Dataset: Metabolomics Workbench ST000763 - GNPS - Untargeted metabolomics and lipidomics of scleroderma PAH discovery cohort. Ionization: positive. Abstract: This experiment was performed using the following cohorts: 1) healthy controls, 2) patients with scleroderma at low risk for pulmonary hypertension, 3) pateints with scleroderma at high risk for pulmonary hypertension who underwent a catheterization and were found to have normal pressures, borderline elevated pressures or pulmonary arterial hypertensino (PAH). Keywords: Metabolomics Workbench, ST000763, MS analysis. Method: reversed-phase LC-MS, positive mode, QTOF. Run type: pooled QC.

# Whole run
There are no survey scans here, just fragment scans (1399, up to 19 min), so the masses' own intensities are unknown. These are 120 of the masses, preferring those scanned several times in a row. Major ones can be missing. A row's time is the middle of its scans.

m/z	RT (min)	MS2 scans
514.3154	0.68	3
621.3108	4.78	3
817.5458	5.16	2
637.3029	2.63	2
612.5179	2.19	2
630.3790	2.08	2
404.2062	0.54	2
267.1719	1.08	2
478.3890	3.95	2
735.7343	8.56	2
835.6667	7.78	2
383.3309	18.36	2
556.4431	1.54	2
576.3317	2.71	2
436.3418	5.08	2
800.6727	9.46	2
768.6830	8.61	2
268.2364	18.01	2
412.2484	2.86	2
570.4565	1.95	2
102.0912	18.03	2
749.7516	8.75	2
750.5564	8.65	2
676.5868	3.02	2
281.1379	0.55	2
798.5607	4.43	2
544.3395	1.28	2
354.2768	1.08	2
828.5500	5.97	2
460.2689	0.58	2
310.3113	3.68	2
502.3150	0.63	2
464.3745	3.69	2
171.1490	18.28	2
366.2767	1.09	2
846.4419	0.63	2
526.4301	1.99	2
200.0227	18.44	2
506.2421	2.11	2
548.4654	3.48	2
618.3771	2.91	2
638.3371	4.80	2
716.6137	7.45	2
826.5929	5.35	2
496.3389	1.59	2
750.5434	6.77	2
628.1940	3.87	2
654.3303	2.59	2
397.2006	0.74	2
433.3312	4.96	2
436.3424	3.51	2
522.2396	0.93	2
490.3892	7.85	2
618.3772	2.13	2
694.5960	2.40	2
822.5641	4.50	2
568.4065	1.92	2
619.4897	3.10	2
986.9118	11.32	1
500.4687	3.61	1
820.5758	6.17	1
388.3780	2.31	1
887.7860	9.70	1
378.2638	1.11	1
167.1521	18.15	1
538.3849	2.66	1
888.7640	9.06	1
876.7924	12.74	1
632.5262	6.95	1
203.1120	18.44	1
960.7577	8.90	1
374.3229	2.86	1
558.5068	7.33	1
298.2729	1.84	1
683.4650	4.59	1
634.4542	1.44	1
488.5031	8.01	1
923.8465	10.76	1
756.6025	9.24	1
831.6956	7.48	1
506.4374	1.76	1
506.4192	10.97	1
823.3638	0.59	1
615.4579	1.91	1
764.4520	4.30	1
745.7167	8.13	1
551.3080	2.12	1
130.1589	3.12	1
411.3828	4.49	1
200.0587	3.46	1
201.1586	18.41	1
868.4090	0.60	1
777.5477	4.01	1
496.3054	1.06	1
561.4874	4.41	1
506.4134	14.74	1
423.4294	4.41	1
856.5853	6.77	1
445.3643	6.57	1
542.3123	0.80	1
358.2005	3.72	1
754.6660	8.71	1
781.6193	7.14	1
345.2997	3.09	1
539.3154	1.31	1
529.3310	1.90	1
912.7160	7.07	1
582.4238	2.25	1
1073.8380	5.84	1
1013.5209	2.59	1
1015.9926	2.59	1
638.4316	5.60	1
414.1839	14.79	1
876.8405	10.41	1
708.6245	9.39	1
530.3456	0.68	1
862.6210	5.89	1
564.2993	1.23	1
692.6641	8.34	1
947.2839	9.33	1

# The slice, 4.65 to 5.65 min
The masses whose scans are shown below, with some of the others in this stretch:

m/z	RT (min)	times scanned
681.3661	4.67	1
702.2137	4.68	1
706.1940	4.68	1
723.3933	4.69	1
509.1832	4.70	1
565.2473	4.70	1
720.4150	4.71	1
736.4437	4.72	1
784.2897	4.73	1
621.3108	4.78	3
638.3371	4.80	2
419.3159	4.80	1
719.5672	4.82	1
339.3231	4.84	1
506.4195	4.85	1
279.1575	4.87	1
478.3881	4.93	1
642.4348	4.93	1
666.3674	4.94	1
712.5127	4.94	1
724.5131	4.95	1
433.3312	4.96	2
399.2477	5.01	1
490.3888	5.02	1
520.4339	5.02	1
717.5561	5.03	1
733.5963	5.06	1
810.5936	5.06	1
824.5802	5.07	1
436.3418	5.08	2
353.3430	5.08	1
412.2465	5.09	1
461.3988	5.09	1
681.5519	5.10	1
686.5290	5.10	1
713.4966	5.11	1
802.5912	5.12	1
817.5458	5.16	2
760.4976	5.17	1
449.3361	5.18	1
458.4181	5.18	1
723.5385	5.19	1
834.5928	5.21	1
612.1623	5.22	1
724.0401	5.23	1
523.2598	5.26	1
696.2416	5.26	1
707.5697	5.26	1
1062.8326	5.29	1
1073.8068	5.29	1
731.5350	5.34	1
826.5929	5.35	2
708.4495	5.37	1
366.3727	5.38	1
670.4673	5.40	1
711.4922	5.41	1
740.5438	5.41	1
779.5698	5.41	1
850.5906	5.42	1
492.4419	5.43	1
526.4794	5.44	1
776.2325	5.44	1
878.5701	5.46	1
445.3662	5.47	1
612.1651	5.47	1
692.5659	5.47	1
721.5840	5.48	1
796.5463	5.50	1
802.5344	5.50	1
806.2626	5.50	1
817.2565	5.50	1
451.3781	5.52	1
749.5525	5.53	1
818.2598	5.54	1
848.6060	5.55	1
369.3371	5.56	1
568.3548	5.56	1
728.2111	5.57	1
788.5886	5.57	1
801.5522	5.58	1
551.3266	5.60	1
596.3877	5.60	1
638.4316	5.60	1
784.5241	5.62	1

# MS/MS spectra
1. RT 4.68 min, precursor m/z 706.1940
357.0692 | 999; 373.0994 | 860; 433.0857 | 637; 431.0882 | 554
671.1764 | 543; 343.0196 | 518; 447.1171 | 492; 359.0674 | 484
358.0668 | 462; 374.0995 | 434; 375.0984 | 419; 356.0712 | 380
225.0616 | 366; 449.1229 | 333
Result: The ion is best explained as C30H35F3NO15+.
Peak formulas, by exact mass: m/z 225.0616 C7H13O8+ | m/z 373.0994 C12H21O13+ | m/z 449.1229 C23H20F3O6+ | m/z 671.1764 C30H33F2O15+

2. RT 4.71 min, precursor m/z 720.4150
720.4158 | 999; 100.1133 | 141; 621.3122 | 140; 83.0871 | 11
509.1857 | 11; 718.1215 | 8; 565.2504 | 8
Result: Small ions: 100.1133 C6H14N+. Tentative formulas, best first: C35H62NO14+ 0.15. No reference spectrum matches.

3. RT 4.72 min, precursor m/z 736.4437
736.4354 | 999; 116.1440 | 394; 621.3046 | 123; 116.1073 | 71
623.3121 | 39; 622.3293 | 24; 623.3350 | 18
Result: Small ions: 116.1440 C7H18N+. Tentative formulas, best first: C43H62NO9+ 0.11. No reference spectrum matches.

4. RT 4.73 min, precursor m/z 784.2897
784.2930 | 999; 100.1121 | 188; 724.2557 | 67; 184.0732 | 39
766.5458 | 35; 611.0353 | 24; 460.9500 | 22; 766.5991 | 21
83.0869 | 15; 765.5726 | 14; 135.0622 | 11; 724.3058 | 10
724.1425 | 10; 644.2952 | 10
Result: Small ions: 100.1121 C6H14N+, 83.0869 C6H11+. No confident formula. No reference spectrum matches.

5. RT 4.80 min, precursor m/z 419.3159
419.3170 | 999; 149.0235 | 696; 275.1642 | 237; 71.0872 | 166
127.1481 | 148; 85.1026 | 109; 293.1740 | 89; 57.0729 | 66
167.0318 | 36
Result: Likely Diisononyl phthalate, CC(C)CCCCCCOC(=O)c1ccccc1C(=O)OCCCCCCC(C)C or a close isomer (C26H42O4, [M+H]+). (p = 0.76). Class: Benzene and substituted derivatives.
Peak formulas, by exact mass: m/z 127.1481 C9H19+ | m/z 149.0235 C8H5O3+ | m/z 275.1642 C17H23O3+ | m/z 293.1740 C17H25O4+ | m/z 419.3170 C26H43O4+ precursor

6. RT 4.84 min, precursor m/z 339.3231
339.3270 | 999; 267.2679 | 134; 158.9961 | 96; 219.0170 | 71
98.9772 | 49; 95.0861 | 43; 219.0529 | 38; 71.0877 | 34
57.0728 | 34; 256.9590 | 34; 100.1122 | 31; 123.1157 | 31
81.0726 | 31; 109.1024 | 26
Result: Small ions: 109.1024 C8H13+, 100.1122 C6H14N+, 95.0861 C7H11+. No confident formula. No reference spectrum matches.

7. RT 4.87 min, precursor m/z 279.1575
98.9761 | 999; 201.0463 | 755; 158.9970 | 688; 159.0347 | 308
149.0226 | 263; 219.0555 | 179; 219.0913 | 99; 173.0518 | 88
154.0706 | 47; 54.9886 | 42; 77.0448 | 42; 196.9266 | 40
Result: Probably not a sample metabolite as such: calcium adduct ion, CaC10H27N2O4+. (p = 0.73)

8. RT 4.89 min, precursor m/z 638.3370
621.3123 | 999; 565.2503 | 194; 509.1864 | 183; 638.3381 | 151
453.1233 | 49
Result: Ion formula probably C33H54NO7P2+. (p = 0.59).
Peak formulas, by exact mass: m/z 453.1233 C21H27O7P2+ | m/z 509.1864 C25H35O7P2+ | m/z 565.2503 C29H43O7P2+ | m/z 621.3123 C33H51O7P2+ | m/z 638.3381 C33H54NO7P2+ precursor
Chance of each structure for C33H50O7P2 [M+NH4]+: CC(C)(C)c1ccc(OP2OCC3(CO2)COP(=O)(Oc2ccc(C(C)(C)C)cc2C(C)(C)C)OC3)c(C(C)(C)C)c1 0.39 | other 0.61

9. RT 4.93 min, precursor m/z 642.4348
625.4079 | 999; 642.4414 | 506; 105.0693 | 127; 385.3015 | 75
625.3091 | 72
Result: Tentative formulas, best first: C36H61NNaO7+ 0.87. The first would be C36H61NO7 as [M+Na]+. Assuming C36H61NNaO7+: assigned ions: 625.4079 C36H58NaO7+, 105.0693 C8H9+. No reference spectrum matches.

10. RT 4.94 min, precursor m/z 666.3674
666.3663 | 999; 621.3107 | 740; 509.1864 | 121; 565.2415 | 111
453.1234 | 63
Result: Neutral losses: C2H7N to 621.3107. Tentative formulas, best first: C31H56NO14+ 0.22. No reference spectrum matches.

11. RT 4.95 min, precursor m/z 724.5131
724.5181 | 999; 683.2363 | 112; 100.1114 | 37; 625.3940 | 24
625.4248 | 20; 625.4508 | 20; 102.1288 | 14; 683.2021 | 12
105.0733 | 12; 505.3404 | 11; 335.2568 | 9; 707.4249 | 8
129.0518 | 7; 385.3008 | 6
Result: Small ions: 102.1288 C6H16N+. No confident formula. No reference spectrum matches.

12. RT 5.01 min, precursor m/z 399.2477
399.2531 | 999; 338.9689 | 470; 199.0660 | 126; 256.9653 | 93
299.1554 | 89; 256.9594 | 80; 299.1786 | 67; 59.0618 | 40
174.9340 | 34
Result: Ion formula probably C18H40O7P+. This scan alone may not settle the call.

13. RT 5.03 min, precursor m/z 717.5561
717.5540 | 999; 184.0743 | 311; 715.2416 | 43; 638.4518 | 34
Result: A weak lead: SM 34:2;O3, C39H77N2O7P, [M+H]+. This ion alone may not settle the call. (p = 0.64).
Peak formulas, by exact mass: m/z 184.0743 C5H15NO4P+ | m/z 717.5540 C39H78N2O7P+ precursor

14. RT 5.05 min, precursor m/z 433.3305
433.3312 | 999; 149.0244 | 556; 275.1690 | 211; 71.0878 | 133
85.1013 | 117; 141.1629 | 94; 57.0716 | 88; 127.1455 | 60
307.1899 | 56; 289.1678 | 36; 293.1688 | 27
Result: Ion formula C27H45O4+; adduct and structure open. This scan alone may not settle the call. (p = 0.96).
Peak formulas, by exact mass: m/z 85.1013 C6H13+ | m/z 149.0244 C8H5O3+ | m/z 307.1899 C18H27O4+ | m/z 433.3312 C27H45O4+ precursor

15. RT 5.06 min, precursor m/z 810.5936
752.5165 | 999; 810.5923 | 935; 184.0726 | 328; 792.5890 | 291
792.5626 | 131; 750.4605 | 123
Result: Ion formula probably C46H83NO8P+. What was isolated is the M+2 isotope of that ion.

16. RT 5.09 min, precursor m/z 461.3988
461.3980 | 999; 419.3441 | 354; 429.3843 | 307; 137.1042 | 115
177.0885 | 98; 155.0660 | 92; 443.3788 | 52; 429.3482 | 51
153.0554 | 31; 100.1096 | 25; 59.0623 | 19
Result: Ion formula C30H53O3+; adduct and structure open. This scan alone may not settle the call.

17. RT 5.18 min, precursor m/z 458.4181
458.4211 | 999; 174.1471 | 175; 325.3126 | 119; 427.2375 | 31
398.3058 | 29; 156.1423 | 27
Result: Ion formula probably C27H56NO4+. This scan alone may not settle the call.

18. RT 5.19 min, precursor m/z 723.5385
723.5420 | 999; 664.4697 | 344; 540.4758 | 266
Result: A weak lead: SM 34:2;O2, C39H77N2O6P, [M+Na]+. (p = 0.55).
Peak formulas, by exact mass: m/z 540.4758 C34H63NNaO2+ | m/z 664.4697 C36H68NNaO6P+ | m/z 723.5420 C39H77N2NaO6P+ precursor

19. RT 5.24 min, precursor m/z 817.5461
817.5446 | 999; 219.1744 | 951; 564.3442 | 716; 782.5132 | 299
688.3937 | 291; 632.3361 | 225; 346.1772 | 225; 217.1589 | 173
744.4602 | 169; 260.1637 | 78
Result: Ion C48H73N4O7+, likely [M+NH4]+ of C48H69N3O7; structure open. (p = 0.74). Class: Benzene and substituted derivatives.
Peak formulas, by exact mass: m/z 217.1589 C15H21O+ | m/z 219.1744 C15H23O+ | m/z 346.1772 C18H24N3O4+ | m/z 564.3442 C33H46N3O5+ | m/z 632.3361 C36H46N3O7+ | m/z 688.3937 C40H54N3O7+ | m/z 744.4602 C44H62N3O7+ | m/z 782.5132 C48H68N3O6+ | m/z 817.5446 C48H73N4O7+ precursor
Chance of each structure for C48H69N3O7 [M+NH4]+: CC(C)(C)c1cc(Cn2c(=O)n(Cc3cc(C(C)(C)C)c(O)c(C(C)(C)C)c3)c(=O)n(C(O)c3cc(C(C)(C)C)c(O)c(C(C)(C)C)c3)c2=O)cc(C(C)(C)C)c1O (in silico) 0.12 | CC(C)(C)c1cc(Cn2c(=O)n(Cc3cc(C(C)(C)C)c(O)c(C(C)(C)C)c3)c(=O)n(Cc3cc(C(C)(C)C)c(O)c(C(C)(C)CO)c3)c2=O)cc(C(C)(C)C)c1O (in silico) 0.04 | other 0.84

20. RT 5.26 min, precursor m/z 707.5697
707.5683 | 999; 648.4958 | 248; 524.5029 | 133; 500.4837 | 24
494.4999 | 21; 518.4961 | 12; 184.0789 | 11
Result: Tentative formulas, best first: C38H80N2O7P+ 0.21. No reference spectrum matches.

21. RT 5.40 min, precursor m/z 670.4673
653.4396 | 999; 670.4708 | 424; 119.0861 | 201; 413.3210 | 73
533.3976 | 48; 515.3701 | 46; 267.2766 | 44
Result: Ion C40H64NO7+, likely [M+NH4]+ of C40H60O7; structure open. (p = 0.78).
Peak formulas, by exact mass: m/z 119.0861 C9H11+ | m/z 533.3976 C36H53O3+ | m/z 653.4396 C40H61O7+ | m/z 670.4708 C40H64NO7+ precursor

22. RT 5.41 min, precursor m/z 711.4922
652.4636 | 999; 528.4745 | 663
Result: Ion formula probably C42H67N2O7+. This ion alone may not settle the call. (p = 0.76).
Peak formulas, by exact mass: m/z 652.4636 C40H62NO6+

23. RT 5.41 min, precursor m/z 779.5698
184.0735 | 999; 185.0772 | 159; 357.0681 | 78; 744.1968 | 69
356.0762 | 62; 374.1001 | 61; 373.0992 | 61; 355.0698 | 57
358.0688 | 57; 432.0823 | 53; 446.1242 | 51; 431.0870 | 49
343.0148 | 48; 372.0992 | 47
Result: Probably SM 39:6;O3, C44H79N2O7P, as [M+H]+. (p = 0.75).
Peak formulas, by exact mass: m/z 184.0735 C5H15NO4P+

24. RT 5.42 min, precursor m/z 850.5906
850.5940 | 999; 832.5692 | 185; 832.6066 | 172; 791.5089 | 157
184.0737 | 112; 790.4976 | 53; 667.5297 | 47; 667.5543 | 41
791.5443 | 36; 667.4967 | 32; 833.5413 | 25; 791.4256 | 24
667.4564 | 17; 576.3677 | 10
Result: Ion formula probably C48H85NO9P+. This scan alone may not settle the call.

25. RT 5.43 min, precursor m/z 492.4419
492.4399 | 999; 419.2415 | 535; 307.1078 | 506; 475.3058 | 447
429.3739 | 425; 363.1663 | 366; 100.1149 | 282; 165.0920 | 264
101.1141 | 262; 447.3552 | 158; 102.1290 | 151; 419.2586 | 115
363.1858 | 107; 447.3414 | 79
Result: Ion formula probably C31H58NO3+. This scan alone may not settle the call.

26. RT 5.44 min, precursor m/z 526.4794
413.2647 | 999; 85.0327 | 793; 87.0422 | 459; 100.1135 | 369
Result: Ion formula probably C32H64NO4+. This scan alone may not settle the call.

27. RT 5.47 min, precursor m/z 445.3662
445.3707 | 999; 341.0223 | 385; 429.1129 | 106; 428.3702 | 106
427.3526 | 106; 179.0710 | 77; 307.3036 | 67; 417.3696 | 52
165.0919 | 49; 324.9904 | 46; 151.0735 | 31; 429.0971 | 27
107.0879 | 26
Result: Ion formula probably C29H49O3+. This scan alone may not settle the call.

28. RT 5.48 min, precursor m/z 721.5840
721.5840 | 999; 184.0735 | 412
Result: Ion C39H82N2O7P+, likely [M+H]+ of C39H81N2O7P; structure open. (p = 0.74).
Peak formulas, by exact mass: m/z 184.0735 C5H15NO4P+ | m/z 721.5840 C39H82N2O7P+ precursor

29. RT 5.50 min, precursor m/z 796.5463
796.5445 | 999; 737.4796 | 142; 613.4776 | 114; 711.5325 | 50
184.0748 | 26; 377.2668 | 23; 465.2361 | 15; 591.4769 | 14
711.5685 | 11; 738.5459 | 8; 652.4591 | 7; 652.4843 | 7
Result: Probably PC 34:2;O, C42H80NO9P, as [M+Na]+. (p = 0.89).
Peak formulas, by exact mass: m/z 377.2668 C21H38NaO4+ | m/z 737.4796 C39H71NaO9P+ | m/z 796.5445 C42H80NNaO9P+ precursor

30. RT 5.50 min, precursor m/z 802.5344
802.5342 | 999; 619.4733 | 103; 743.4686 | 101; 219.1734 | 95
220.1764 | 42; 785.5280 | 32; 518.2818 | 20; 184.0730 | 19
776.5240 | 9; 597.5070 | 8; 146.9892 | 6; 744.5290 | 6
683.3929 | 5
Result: Ion C44H78NNaO8P+, likely [M+Na]+ of C44H78NO8P; structure open. (p = 0.76). Class: Glycerophospholipids.
Peak formulas, by exact mass: m/z 219.1734 C13H24NaO+ | m/z 518.2818 C27H44NaO6P+• | m/z 743.4686 C41H69NaO8P+ | m/z 744.5290 C42H76NNaO6P+ | m/z 802.5342 C44H78NNaO8P+ precursor

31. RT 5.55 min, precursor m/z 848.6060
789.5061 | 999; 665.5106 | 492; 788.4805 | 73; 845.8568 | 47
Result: Ion formula probably C45H86NO13+. This scan alone may not settle the call.

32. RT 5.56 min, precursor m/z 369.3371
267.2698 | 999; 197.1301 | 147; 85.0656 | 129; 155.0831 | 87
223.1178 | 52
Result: Ion formula probably C23H45O3+. (p = 0.57).
Peak formulas, by exact mass: m/z 85.0656 C5H9O+ | m/z 267.2698 C18H35O+

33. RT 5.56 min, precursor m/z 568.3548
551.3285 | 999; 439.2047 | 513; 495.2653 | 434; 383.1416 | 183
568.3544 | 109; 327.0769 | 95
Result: Ion C34H51NO4P+, likely [M+NH4]+ of C34H47O4P; structure open. (p = 0.90).
Peak formulas, by exact mass: m/z 383.1416 C22H24O4P+ | m/z 439.2047 C26H32O4P+ | m/z 495.2653 C30H40O4P+ | m/z 551.3285 C34H48O4P+ | m/z 568.3544 C34H51NO4P+ precursor
Chance of each structure for C34H47O4P [M+NH4]+: bis(2,4-ditert-butylphenyl) phenyl phosphate, CC(C)(C)c1ccc(OP(=O)(Oc2ccccc2)Oc2ccc(C(C)(C)C)cc2C(C)(C)C)c(C(C)(C)C)c1 0.22 | CC(C)(C)c1ccc(OP(=O)(Oc2ccc(C(C)(C)C)cc2)Oc2ccc(C(C)(C)C)cc2C(C)(C)C)cc1 (in silico) 0.12 | other 0.66

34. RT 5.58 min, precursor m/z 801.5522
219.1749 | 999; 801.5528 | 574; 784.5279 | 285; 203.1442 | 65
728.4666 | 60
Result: Tentatively Irganox 3114, CC(C)(C)c1cc(Cn2c(=O)n(Cc3cc(C(C)(C)C)c(O)c(C(C)(C)C)c3)c(=O)n(Cc3cc(C(C)(C)C)c(O)c(C(C)(C)C)c3)c2=O)cc(C(C)(C)C)c1O (C48H69N3O6, [M+NH4]+). (p = 0.66). Class: Benzene and substituted derivatives.
Peak formulas, by exact mass: m/z 203.1442 C14H19O+ | m/z 219.1749 C15H23O+ | m/z 728.4666 C44H62N3O6+ | m/z 784.5279 C48H70N3O6+ | m/z 801.5528 C48H73N4O6+ precursor
Chance of each structure for C48H69N3O6 [M+NH4]+: Irganox 3114, CC(C)(C)c1cc(Cn2c(=O)n(Cc3cc(C(C)(C)C)c(O)c(C(C)(C)C)c3)c(=O)n(Cc3cc(C(C)(C)C)c(O)c(C(C)(C)C)c3)c2=O)cc(C(C)(C)C)c1O 0.66 | other 0.34

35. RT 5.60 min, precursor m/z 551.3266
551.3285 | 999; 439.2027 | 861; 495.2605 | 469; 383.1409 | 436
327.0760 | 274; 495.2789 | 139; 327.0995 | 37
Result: Comes out with scan 33, and together they fit one molecule, C34H47O4P, as [M+NH4]+ there and [M+H]+ here. That would make the ion C34H48O4P+.
Peak formulas, by exact mass: m/z 383.1409 C22H24O4P+ | m/z 439.2027 C26H32O4P+ | m/z 551.3285 C34H48O4P+ precursor

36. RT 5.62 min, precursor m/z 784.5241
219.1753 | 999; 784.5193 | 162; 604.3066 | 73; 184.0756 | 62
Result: Appears at about the same time as scan 34, and the two masses fit one molecule, C48H69N3O6, as [M+NH4]+ there and [M+H]+ here. Tentatively Irganox 3114, CC(C)(C)c1cc(Cn2c(=O)n(Cc3cc(C(C)(C)C)c(O)c(C(C)(C)C)c3)c(=O)n(Cc3cc(C(C)(C)C)c(O)c(C(C)(C)C)c3)c2=O)cc(C(C)(C)C)c1O (C48H69N3O6, [M+H]+). (p = 0.59). Class: Benzene and substituted derivatives.
Peak formulas, by exact mass: m/z 184.0756 C12H10NO+ | m/z 219.1753 C15H23O+
Chance of each structure for C48H69N3O6 [M+H]+: Irganox 3114, CC(C)(C)c1cc(Cn2c(=O)n(Cc3cc(C(C)(C)C)c(O)c(C(C)(C)C)c3)c(=O)n(Cc3cc(C(C)(C)C)c(O)c(C(C)(C)C)c3)c2=O)cc(C(C)(C)C)c1O 0.59 | CC(C)(C)c1cc(Cn2c(=O)n(Cc3cc(C(C)(C)C)c(O)c(C(C)(C)C)c3)c(=O)n(Cc3ccc(C(C)(C)C)c(O)c3C(C)(C)C)c2=O)cc(C(C)(C)C)c1O 0.03 | other 0.38

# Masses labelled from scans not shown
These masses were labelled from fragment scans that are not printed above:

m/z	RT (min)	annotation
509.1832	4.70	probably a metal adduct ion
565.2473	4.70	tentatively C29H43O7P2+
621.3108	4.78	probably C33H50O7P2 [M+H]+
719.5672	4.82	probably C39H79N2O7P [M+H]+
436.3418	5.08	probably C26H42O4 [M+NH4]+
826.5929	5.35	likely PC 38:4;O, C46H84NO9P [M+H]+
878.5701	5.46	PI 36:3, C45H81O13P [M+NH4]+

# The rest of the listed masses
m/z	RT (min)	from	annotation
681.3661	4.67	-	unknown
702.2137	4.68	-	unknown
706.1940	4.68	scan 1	C30H35F3NO15+
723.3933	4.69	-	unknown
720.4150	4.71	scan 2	unknown
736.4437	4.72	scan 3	unknown
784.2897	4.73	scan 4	unknown
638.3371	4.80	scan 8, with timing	probably [M+NH4]+ of the molecule that gives 621.3108 (C33H50O7P2)
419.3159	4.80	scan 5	likely Diisononyl phthalate or an isomer, C26H42O4 [M+H]+, usually a lab contaminant
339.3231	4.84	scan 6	unknown
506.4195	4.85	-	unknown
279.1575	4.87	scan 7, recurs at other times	probably a calcium adduct ion (perhaps background, or a peak's tail)
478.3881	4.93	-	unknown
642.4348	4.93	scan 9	unknown
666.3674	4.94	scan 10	unknown
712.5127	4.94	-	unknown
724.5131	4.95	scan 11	unknown
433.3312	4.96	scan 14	probably C27H45O4+
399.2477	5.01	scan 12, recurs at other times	tentatively C18H40O7P+ (perhaps background, or a peak's tail)
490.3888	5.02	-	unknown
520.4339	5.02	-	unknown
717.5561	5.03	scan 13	tentatively SM 34:2;O3, C39H77N2O7P [M+H]+
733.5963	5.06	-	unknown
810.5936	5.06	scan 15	perhaps an isotope peak of C46H83NO8P+
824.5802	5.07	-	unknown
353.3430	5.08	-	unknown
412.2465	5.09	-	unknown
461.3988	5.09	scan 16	probably C30H53O3+
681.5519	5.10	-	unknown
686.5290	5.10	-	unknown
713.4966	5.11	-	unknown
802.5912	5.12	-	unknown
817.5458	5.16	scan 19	probably C48H69N3O7 [M+NH4]+
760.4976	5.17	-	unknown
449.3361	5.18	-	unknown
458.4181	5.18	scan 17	tentatively C27H56NO4+
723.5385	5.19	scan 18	tentatively SM 34:2;O2, C39H77N2O6P [M+Na]+
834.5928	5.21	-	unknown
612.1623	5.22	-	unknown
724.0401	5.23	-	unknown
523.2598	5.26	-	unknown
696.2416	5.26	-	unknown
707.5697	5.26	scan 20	unknown
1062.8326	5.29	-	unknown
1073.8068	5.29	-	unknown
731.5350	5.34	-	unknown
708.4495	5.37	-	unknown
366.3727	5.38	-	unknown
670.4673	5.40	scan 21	probably C40H60O7 [M+NH4]+
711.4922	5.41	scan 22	tentatively C42H67N2O7+
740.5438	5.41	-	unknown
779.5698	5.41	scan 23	likely SM 39:6;O3, C44H79N2O7P [M+H]+
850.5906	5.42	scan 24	tentatively C48H85NO9P+
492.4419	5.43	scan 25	tentatively C31H58NO3+
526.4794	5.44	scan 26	tentatively C32H64NO4+
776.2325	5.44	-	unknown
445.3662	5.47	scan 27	tentatively C29H49O3+
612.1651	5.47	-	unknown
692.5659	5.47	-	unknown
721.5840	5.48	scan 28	probably C39H81N2O7P [M+H]+
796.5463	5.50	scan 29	likely PC 34:2;O, C42H80NO9P [M+Na]+
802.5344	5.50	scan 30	probably C44H78NO8P [M+Na]+
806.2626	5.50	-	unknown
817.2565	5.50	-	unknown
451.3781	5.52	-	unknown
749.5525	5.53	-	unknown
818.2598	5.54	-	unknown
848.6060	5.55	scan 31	tentatively C45H86NO13+
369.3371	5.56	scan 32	tentatively C23H45O3+
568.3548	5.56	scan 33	probably C34H47O4P [M+NH4]+
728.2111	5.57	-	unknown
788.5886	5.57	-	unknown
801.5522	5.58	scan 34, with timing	probably [M+NH4]+ of the molecule that gives 784.5241 (tentatively Irganox 3114), usually a lab contaminant
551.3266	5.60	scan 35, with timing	probably [M+H]+ of the molecule that gives 568.3548 (C34H47O4P)
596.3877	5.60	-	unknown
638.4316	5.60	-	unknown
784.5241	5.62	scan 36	tentatively Irganox 3114, C48H69N3O6 [M+H]+, usually a lab contaminant

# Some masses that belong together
- At 4.78 min, 2 masses probably come from one molecule, C33H50O7P2: 621.3108 [M+H]+ and 638.3371 [M+NH4]+.
- At 5.56 min, 2 masses probably come from one molecule, C34H47O4P: 568.3548 [M+NH4]+ and 551.3266 [M+H]+.
- At 5.62 min, 2 masses probably come from one molecule, tentatively Irganox 3114 (C48H69N3O6), usually a lab contaminant: 784.5241 [M+H]+ and 801.5522 [M+NH4]+.